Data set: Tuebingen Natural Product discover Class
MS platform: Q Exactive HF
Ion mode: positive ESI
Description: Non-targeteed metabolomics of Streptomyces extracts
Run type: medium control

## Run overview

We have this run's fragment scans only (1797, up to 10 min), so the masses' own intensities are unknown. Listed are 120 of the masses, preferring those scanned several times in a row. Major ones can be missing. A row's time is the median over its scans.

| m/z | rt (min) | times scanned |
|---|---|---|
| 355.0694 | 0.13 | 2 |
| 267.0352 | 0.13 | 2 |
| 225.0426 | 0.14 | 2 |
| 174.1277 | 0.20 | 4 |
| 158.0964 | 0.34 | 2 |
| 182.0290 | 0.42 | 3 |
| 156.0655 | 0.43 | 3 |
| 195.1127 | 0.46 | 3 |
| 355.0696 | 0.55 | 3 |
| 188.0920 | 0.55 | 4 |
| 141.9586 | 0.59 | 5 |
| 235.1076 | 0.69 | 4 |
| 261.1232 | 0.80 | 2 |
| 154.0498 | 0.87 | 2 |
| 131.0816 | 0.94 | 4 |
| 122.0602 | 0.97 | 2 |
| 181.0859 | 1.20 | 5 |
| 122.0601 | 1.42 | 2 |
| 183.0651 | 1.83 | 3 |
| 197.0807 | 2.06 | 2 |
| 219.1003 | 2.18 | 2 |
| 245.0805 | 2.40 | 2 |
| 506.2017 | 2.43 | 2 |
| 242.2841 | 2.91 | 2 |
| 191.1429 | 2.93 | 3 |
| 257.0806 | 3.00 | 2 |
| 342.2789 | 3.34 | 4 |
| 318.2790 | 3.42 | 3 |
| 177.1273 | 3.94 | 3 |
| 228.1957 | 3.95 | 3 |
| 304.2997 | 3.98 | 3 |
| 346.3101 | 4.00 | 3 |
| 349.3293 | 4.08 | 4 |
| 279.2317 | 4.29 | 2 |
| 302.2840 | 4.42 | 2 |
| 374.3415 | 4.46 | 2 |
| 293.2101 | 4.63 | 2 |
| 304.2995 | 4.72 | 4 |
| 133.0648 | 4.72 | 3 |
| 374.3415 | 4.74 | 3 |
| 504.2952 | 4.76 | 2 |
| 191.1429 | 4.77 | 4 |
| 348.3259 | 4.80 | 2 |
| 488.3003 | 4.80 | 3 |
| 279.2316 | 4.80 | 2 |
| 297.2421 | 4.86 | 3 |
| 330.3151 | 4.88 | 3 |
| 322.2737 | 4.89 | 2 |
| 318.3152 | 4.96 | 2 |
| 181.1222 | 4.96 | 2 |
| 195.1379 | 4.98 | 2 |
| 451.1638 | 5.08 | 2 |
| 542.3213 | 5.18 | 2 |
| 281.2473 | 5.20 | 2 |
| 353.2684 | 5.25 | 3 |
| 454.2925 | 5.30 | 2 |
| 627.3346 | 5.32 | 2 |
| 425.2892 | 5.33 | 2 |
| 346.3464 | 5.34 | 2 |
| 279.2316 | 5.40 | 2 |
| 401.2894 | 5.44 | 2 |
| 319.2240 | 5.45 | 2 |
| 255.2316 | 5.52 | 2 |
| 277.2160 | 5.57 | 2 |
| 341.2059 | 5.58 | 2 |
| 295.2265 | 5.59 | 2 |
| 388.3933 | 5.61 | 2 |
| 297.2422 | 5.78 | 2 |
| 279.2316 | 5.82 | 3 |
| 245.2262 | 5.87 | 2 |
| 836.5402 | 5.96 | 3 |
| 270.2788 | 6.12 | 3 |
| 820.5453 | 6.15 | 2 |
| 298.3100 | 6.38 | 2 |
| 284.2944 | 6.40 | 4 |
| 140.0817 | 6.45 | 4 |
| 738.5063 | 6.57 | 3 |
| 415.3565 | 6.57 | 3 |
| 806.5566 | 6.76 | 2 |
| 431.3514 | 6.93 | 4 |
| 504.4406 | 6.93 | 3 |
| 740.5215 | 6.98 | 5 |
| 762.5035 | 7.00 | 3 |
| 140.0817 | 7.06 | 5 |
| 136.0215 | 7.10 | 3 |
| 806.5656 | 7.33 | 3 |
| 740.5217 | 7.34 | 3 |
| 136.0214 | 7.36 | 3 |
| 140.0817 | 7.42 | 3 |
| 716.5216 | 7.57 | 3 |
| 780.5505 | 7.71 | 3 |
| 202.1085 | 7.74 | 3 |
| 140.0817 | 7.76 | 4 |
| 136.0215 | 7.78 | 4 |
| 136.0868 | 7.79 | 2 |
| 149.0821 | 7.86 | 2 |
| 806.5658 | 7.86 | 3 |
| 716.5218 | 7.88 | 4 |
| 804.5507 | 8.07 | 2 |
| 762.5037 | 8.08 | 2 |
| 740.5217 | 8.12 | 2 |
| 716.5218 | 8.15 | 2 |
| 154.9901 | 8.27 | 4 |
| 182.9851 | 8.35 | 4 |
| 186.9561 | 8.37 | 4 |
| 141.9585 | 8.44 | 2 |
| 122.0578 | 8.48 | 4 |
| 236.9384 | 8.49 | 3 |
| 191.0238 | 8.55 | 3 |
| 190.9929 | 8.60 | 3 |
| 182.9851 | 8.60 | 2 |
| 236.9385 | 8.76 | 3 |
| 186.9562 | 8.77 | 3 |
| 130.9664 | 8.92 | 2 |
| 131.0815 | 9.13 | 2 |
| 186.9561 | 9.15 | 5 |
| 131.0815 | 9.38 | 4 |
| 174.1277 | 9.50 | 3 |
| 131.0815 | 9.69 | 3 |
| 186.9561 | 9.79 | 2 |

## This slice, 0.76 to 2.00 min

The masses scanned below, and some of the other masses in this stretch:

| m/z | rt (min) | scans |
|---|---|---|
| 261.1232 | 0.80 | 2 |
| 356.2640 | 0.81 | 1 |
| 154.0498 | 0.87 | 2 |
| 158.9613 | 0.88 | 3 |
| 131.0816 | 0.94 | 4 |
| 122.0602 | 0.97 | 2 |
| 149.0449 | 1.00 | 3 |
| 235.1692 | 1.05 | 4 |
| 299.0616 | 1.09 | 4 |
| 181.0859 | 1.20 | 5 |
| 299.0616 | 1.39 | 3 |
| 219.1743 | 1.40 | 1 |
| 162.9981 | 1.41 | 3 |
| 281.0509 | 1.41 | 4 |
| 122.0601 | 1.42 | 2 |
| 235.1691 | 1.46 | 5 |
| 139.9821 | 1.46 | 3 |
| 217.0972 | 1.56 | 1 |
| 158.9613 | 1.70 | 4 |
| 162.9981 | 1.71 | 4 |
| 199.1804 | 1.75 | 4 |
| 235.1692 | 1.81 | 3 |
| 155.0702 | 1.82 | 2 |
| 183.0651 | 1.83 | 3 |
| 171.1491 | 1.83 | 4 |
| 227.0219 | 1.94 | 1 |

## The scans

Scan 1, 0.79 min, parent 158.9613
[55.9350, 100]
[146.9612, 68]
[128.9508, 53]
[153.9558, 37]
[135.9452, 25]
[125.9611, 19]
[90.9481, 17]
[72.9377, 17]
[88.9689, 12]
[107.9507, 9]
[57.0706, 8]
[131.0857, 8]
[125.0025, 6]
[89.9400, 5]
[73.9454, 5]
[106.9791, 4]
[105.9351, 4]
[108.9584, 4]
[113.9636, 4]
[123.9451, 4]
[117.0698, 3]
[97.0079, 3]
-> Likely salt cluster ion. Estimated probability 0.80.

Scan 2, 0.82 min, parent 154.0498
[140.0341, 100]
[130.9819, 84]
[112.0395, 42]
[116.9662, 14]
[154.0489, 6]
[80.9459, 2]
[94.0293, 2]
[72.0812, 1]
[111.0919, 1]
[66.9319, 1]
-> C7H8NO3+; most likely C7H7NO3 as [M+H]+. No structure assigned. Estimated probability 0.95.
Assigned peaks:
  m/z 154.0489 precursor
  m/z 140.0341 C6H6NO3+ loss of CH2
  m/z 112.0395 C5H6NO2+ loss of C2H2O

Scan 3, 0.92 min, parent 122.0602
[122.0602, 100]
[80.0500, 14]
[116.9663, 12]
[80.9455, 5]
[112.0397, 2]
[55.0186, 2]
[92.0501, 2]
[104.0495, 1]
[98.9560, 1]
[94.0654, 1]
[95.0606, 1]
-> Tentative composition C7H8NO+.

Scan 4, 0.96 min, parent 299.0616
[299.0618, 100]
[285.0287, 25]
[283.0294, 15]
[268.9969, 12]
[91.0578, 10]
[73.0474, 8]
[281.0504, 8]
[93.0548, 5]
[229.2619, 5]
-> Likely metal adduct ion. Estimated probability 0.52.

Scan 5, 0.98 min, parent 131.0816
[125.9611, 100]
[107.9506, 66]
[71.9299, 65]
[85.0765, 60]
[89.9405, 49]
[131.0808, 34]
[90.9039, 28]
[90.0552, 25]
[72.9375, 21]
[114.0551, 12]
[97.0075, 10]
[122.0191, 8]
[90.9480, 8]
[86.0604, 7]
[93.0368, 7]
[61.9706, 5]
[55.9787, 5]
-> C5H11N2O2+; most likely C5H10N2O2 as [M+H]+. No structure assigned. Some main peaks are unassigned, so the spectrum may be mixed.

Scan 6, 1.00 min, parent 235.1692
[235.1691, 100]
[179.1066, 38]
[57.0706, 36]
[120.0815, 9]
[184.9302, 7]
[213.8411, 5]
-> Mass differences fit C4H8 to 179.1066. Formula: undetermined. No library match.

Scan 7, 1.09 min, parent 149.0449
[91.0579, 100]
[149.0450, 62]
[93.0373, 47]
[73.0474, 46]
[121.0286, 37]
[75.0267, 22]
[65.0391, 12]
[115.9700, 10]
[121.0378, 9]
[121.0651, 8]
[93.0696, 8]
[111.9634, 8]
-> Formula: undetermined. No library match.

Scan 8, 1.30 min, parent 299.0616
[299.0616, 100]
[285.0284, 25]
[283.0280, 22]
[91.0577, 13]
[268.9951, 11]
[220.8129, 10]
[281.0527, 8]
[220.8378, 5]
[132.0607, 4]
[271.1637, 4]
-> Likely metal adduct ion. Estimated probability 0.52.

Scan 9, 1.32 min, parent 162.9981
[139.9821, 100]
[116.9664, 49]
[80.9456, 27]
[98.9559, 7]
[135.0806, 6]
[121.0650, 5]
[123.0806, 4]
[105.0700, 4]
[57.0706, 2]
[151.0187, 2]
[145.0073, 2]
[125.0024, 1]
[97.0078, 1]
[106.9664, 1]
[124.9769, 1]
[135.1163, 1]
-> Likely inorganic or metal-containing ion. Estimated probability 0.80.

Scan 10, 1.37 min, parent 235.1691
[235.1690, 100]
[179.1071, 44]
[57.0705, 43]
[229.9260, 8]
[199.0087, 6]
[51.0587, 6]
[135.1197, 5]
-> C15H23O2+; most likely C15H22O2 as [M+H]+. No structure assigned. Estimated probability 0.98.
Structure candidates for C15H22O2 [M+H]+, most likely first:
  0.46 3,5-Ditert-butyl-4-hydroxybenzaldehyde, CC(C)(C)c1cc(C=O)cc(C(C)(C)C)c1O
  0.04 3,5-Di-tert-butylsalicylaldehyde, CC(C)(C)c1cc(C=O)c(O)c(C(C)(C)C)c1
  0.50 something else
Assigned peaks:
  m/z 235.1690 precursor
  m/z 179.1071 C11H15O2+ loss of C4H8
  m/z 57.0705 C4H9+

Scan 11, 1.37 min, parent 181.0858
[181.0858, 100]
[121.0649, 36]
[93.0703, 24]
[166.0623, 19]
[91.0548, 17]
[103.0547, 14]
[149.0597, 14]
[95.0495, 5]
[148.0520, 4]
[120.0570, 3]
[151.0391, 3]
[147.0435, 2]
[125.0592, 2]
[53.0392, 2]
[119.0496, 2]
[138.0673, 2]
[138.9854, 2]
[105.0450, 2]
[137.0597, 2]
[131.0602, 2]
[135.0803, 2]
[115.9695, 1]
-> Composition C10H13O3+; not identified further. Estimated probability 1.00.
Structure candidates for C10H14O4 [M+H-H2O]+, most likely first:
  0.18 1-(4-hydroxy-3,5-dimethoxyphenyl)ethanol, COc1cc(C(C)O)cc(OC)c1O
  0.04 4-(2-hydroxyethyl)-2,6-dimethoxyphenol, COc1cc(CCO)cc(OC)c1O
  0.78 something else
Assigned peaks:
  m/z 181.0858 precursor
  m/z 166.0623 C9H10O3+•
  m/z 151.0391 C8H7O3+ loss of C2H6
  m/z 149.0597 C9H9O2+ loss of CH4O
  m/z 148.0520 C9H8O2+•
  m/z 147.0435 C9H7O2+
  m/z 137.0597 C8H9O2+ loss of C2H4O
  m/z 135.0803 C9H11O+ loss of CH2O2
  m/z 125.0592 C7H9O2+ loss of C3H4O
  m/z 121.0649 C8H9O+ loss of C2H4O2
  m/z 119.0496 C8H7O+ loss of C2H6O2
  m/z 103.0547 C8H7+ loss of C2H6O3
  m/z 95.0495 C6H7O+ loss of C4H6O2
  m/z 93.0703 C7H9+ loss of C3H4O3
  m/z 91.0548 C7H7+ loss of C3H6O3
  m/z 53.0392 C4H5+

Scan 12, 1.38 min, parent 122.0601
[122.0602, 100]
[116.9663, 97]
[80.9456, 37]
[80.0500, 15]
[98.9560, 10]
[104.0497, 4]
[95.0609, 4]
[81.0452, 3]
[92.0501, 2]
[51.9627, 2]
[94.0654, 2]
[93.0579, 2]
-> Tentative composition C7H8NO+. Some main peaks are unassigned, so the spectrum may be mixed.

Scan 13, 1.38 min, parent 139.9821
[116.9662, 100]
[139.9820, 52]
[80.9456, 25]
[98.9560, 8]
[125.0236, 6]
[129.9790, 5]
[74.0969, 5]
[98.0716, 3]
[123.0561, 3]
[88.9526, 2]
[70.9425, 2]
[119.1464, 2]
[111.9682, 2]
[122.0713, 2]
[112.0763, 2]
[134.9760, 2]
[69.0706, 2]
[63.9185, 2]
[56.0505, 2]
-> Likely inorganic or metal-containing ion. Estimated probability 0.80.

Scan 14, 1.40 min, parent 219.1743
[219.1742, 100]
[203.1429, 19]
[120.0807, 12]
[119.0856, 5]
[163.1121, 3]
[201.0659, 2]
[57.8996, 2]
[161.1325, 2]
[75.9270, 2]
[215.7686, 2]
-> Mass differences fit C4H8 to 163.1121. Small ions: 163.1121 C11H15O+, 161.1325 C12H17+, 119.0856 C9H11+. Formula: undetermined. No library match.

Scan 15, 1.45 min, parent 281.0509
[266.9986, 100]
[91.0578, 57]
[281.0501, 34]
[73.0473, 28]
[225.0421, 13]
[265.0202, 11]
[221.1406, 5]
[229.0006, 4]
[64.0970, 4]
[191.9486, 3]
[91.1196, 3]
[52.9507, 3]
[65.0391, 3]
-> Likely siloxane background ion. Estimated probability 0.95.

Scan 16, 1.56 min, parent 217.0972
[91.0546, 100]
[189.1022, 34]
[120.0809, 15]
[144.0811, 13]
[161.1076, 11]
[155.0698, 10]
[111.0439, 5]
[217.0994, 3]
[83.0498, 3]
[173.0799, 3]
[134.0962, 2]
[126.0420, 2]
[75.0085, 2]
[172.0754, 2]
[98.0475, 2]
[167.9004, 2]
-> [M+H]+ of C12H12N2O2; best candidate, uncertain: Cyclo-(dehydroAla-Phe), C=C1NC(=O)C(Cc2ccccc2)NC1=O. Estimated probability 0.62.
Structure candidates for C12H12N2O2 [M+H]+, most likely first:
  0.62 Cyclo-(dehydroAla-Phe), C=C1NC(=O)C(Cc2ccccc2)NC1=O
  0.38 something else
Assigned peaks:
  m/z 217.0994 precursor
  m/z 189.1022 C11H13N2O+ loss of CO
  m/z 161.1076 C10H13N2+ loss of C2O2
  m/z 144.0811 C10H10N+ loss of C2H3NO2
  m/z 120.0809 C8H10N+ loss of C4H3NO2
  m/z 111.0439 C6H7O2+
  m/z 91.0546 C7H7+

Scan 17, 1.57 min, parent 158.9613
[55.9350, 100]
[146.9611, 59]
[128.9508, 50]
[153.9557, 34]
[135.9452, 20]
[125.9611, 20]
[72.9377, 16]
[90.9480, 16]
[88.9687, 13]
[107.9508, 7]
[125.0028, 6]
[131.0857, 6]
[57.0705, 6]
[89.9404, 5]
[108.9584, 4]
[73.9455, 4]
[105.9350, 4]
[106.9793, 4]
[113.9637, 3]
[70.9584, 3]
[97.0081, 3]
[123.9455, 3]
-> Likely salt cluster ion. Estimated probability 0.80.

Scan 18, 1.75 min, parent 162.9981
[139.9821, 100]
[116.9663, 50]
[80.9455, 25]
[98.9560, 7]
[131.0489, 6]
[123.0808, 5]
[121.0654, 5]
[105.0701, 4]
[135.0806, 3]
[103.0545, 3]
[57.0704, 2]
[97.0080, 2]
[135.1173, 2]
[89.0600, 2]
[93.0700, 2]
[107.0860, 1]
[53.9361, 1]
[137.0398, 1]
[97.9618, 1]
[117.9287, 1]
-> Likely inorganic or metal-containing ion. Estimated probability 0.80.

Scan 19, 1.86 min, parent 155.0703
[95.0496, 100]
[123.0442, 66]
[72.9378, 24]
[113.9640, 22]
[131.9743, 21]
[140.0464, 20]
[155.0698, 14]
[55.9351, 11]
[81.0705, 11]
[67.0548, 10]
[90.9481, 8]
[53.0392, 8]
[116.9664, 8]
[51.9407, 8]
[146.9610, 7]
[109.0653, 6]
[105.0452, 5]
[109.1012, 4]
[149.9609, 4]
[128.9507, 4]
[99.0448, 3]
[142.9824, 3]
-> Composition C8H11O3+; not identified further. May be an in-source fragment. Estimated probability 0.98.
Assigned peaks:
  m/z 155.0698 precursor
  m/z 140.0464 C7H8O3+•
  m/z 123.0442 C7H7O2+ loss of CH4O
  m/z 109.0653 C7H9O+ loss of CH2O2
  m/z 95.0496 C6H7O+ loss of C2H4O2
  m/z 81.0705 C6H9+ loss of C2H2O3
  m/z 67.0548 C5H7+ loss of C3H4O3
  m/z 53.0392 C4H5+

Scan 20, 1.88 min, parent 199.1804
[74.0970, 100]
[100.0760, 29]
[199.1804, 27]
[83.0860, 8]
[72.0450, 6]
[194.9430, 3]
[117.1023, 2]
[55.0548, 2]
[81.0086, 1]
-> C11H23N2O+; most likely C11H22N2O as [M+H]+. No structure assigned. Estimated probability 0.96.
Structure candidates for C11H22N2O [M+H]+, most likely first:
  0.20 3-cyclohexyl-1,1-diethylurea, CCN(CC)C(=O)NC1CCCCC1
  0.80 something else
Assigned peaks:
  m/z 199.1804 precursor
  m/z 100.0760 C5H10NO+ loss of C6H13N
  m/z 83.0860 C6H11+
  m/z 74.0970 C4H12N+
  m/z 72.0450 C3H6NO+

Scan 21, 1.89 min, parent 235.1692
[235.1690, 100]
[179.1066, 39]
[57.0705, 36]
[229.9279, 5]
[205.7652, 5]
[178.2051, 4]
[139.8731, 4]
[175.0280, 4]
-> C15H23O2+; most likely C15H22O2 as [M+H]+. No structure assigned. Estimated probability 0.97.
Structure candidates for C15H22O2 [M+H]+, most likely first:
  0.46 3,5-Ditert-butyl-4-hydroxybenzaldehyde, CC(C)(C)c1cc(C=O)cc(C(C)(C)C)c1O
  0.04 3,5-Di-tert-butylsalicylaldehyde, CC(C)(C)c1cc(C=O)c(O)c(C(C)(C)C)c1
  0.50 something else
Assigned peaks:
  m/z 235.1690 precursor
  m/z 179.1066 C11H15O2+ loss of C4H8
  m/z 57.0705 C4H9+

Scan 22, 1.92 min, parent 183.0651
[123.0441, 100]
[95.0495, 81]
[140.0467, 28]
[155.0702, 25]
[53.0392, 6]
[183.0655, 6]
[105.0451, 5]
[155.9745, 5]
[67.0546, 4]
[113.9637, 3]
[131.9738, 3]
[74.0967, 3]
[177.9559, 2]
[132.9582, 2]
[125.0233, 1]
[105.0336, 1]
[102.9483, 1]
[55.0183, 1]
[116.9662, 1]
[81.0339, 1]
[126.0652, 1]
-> [M+H]+ of Syringaldehyde (C9H10O4); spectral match. c1(OC)cc(C=O)cc(OC)c1O A positional isomer or stereoisomer could give the same spectrum.
Assigned peaks:
  m/z 183.0655 precursor
  m/z 155.0702 C8H11O3+ loss of CO
  m/z 140.0467 C7H8O3+•
  m/z 125.0233 C6H5O3+ loss of C3H6O
  m/z 123.0441 C7H7O2+ loss of C2H4O2
  m/z 95.0495 C6H7O+ loss of C3H4O3
  m/z 81.0339 C5H5O+
  m/z 67.0546 C5H7+
  m/z 55.0183 C3H3O+
  m/z 53.0392 C4H5+

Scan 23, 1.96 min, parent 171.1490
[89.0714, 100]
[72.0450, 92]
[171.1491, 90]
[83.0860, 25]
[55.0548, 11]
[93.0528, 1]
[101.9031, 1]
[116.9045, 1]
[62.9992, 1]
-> C9H19N2O+; most likely C9H18N2O as [M+H]+. No structure assigned. Estimated probability 0.90.
Structure candidates for C9H18N2O [M+H]+, most likely first:
  0.28 3-Cyclohexyl-1,1-dimethylurea, CN(C)C(=O)NC1CCCCC1
  0.72 something else
Assigned peaks:
  m/z 171.1491 precursor
  m/z 89.0714 C3H9N2O+ loss of C6H10
  m/z 83.0860 C6H11+ loss of C3H8N2O
  m/z 72.0450 C3H6NO+ loss of C6H13N
  m/z 55.0548 C4H7+

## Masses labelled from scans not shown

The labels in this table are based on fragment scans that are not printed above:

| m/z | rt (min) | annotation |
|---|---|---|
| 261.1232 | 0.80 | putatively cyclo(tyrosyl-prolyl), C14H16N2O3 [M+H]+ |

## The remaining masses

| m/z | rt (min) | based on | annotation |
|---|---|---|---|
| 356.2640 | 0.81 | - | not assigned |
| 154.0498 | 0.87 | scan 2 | probably C7H7NO3 [M+H]+ |
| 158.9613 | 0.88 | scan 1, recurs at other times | probably a salt cluster ion (perhaps background, or a peak's tail) |
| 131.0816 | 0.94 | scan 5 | probably C5H10N2O2 [M+H]+ (the spectrum may be mixed) |
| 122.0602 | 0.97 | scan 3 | tentatively C7H8NO+ |
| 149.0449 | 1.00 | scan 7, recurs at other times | not assigned (perhaps background, or a peak's tail) |
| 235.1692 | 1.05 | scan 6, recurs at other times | not assigned (perhaps background, or a peak's tail) |
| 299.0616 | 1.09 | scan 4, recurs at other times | probably a metal adduct ion (perhaps background, or a peak's tail) |
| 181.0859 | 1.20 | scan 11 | C10H13O3+ |
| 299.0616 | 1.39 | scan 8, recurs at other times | probably a metal adduct ion (perhaps background, or a peak's tail) |
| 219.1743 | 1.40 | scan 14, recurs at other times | not assigned (perhaps background, or a peak's tail) |
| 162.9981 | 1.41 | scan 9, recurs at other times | probably an inorganic or metal-containing ion (perhaps background, or a peak's tail) |
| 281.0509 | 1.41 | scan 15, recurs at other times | probably a siloxane background ion (perhaps background, or a peak's tail) |
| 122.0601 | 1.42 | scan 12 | tentatively C7H8NO+ (the spectrum may be mixed) |
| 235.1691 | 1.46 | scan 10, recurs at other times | probably C15H22O2 [M+H]+ (perhaps background, or a peak's tail) |
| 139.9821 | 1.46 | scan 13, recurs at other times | probably an inorganic or metal-containing ion (perhaps background, or a peak's tail) |
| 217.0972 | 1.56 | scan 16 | tentatively Cyclo-(dehydroAla-Phe), C12H12N2O2 [M+H]+ |
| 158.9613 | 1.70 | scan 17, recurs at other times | probably a salt cluster ion (perhaps background, or a peak's tail) |
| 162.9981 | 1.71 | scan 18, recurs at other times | probably an inorganic or metal-containing ion (perhaps background, or a peak's tail) |
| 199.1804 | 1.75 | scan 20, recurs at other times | probably C11H22N2O [M+H]+ (perhaps background, or a peak's tail) |
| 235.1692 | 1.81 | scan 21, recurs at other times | probably C15H22O2 [M+H]+ (perhaps background, or a peak's tail) |
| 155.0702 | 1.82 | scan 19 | probably C8H11O3+ |
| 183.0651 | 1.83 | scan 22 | putatively Syringaldehyde, C9H10O4 [M+H]+ |
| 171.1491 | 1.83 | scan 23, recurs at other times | probably C9H18N2O [M+H]+ (perhaps background, or a peak's tail) |
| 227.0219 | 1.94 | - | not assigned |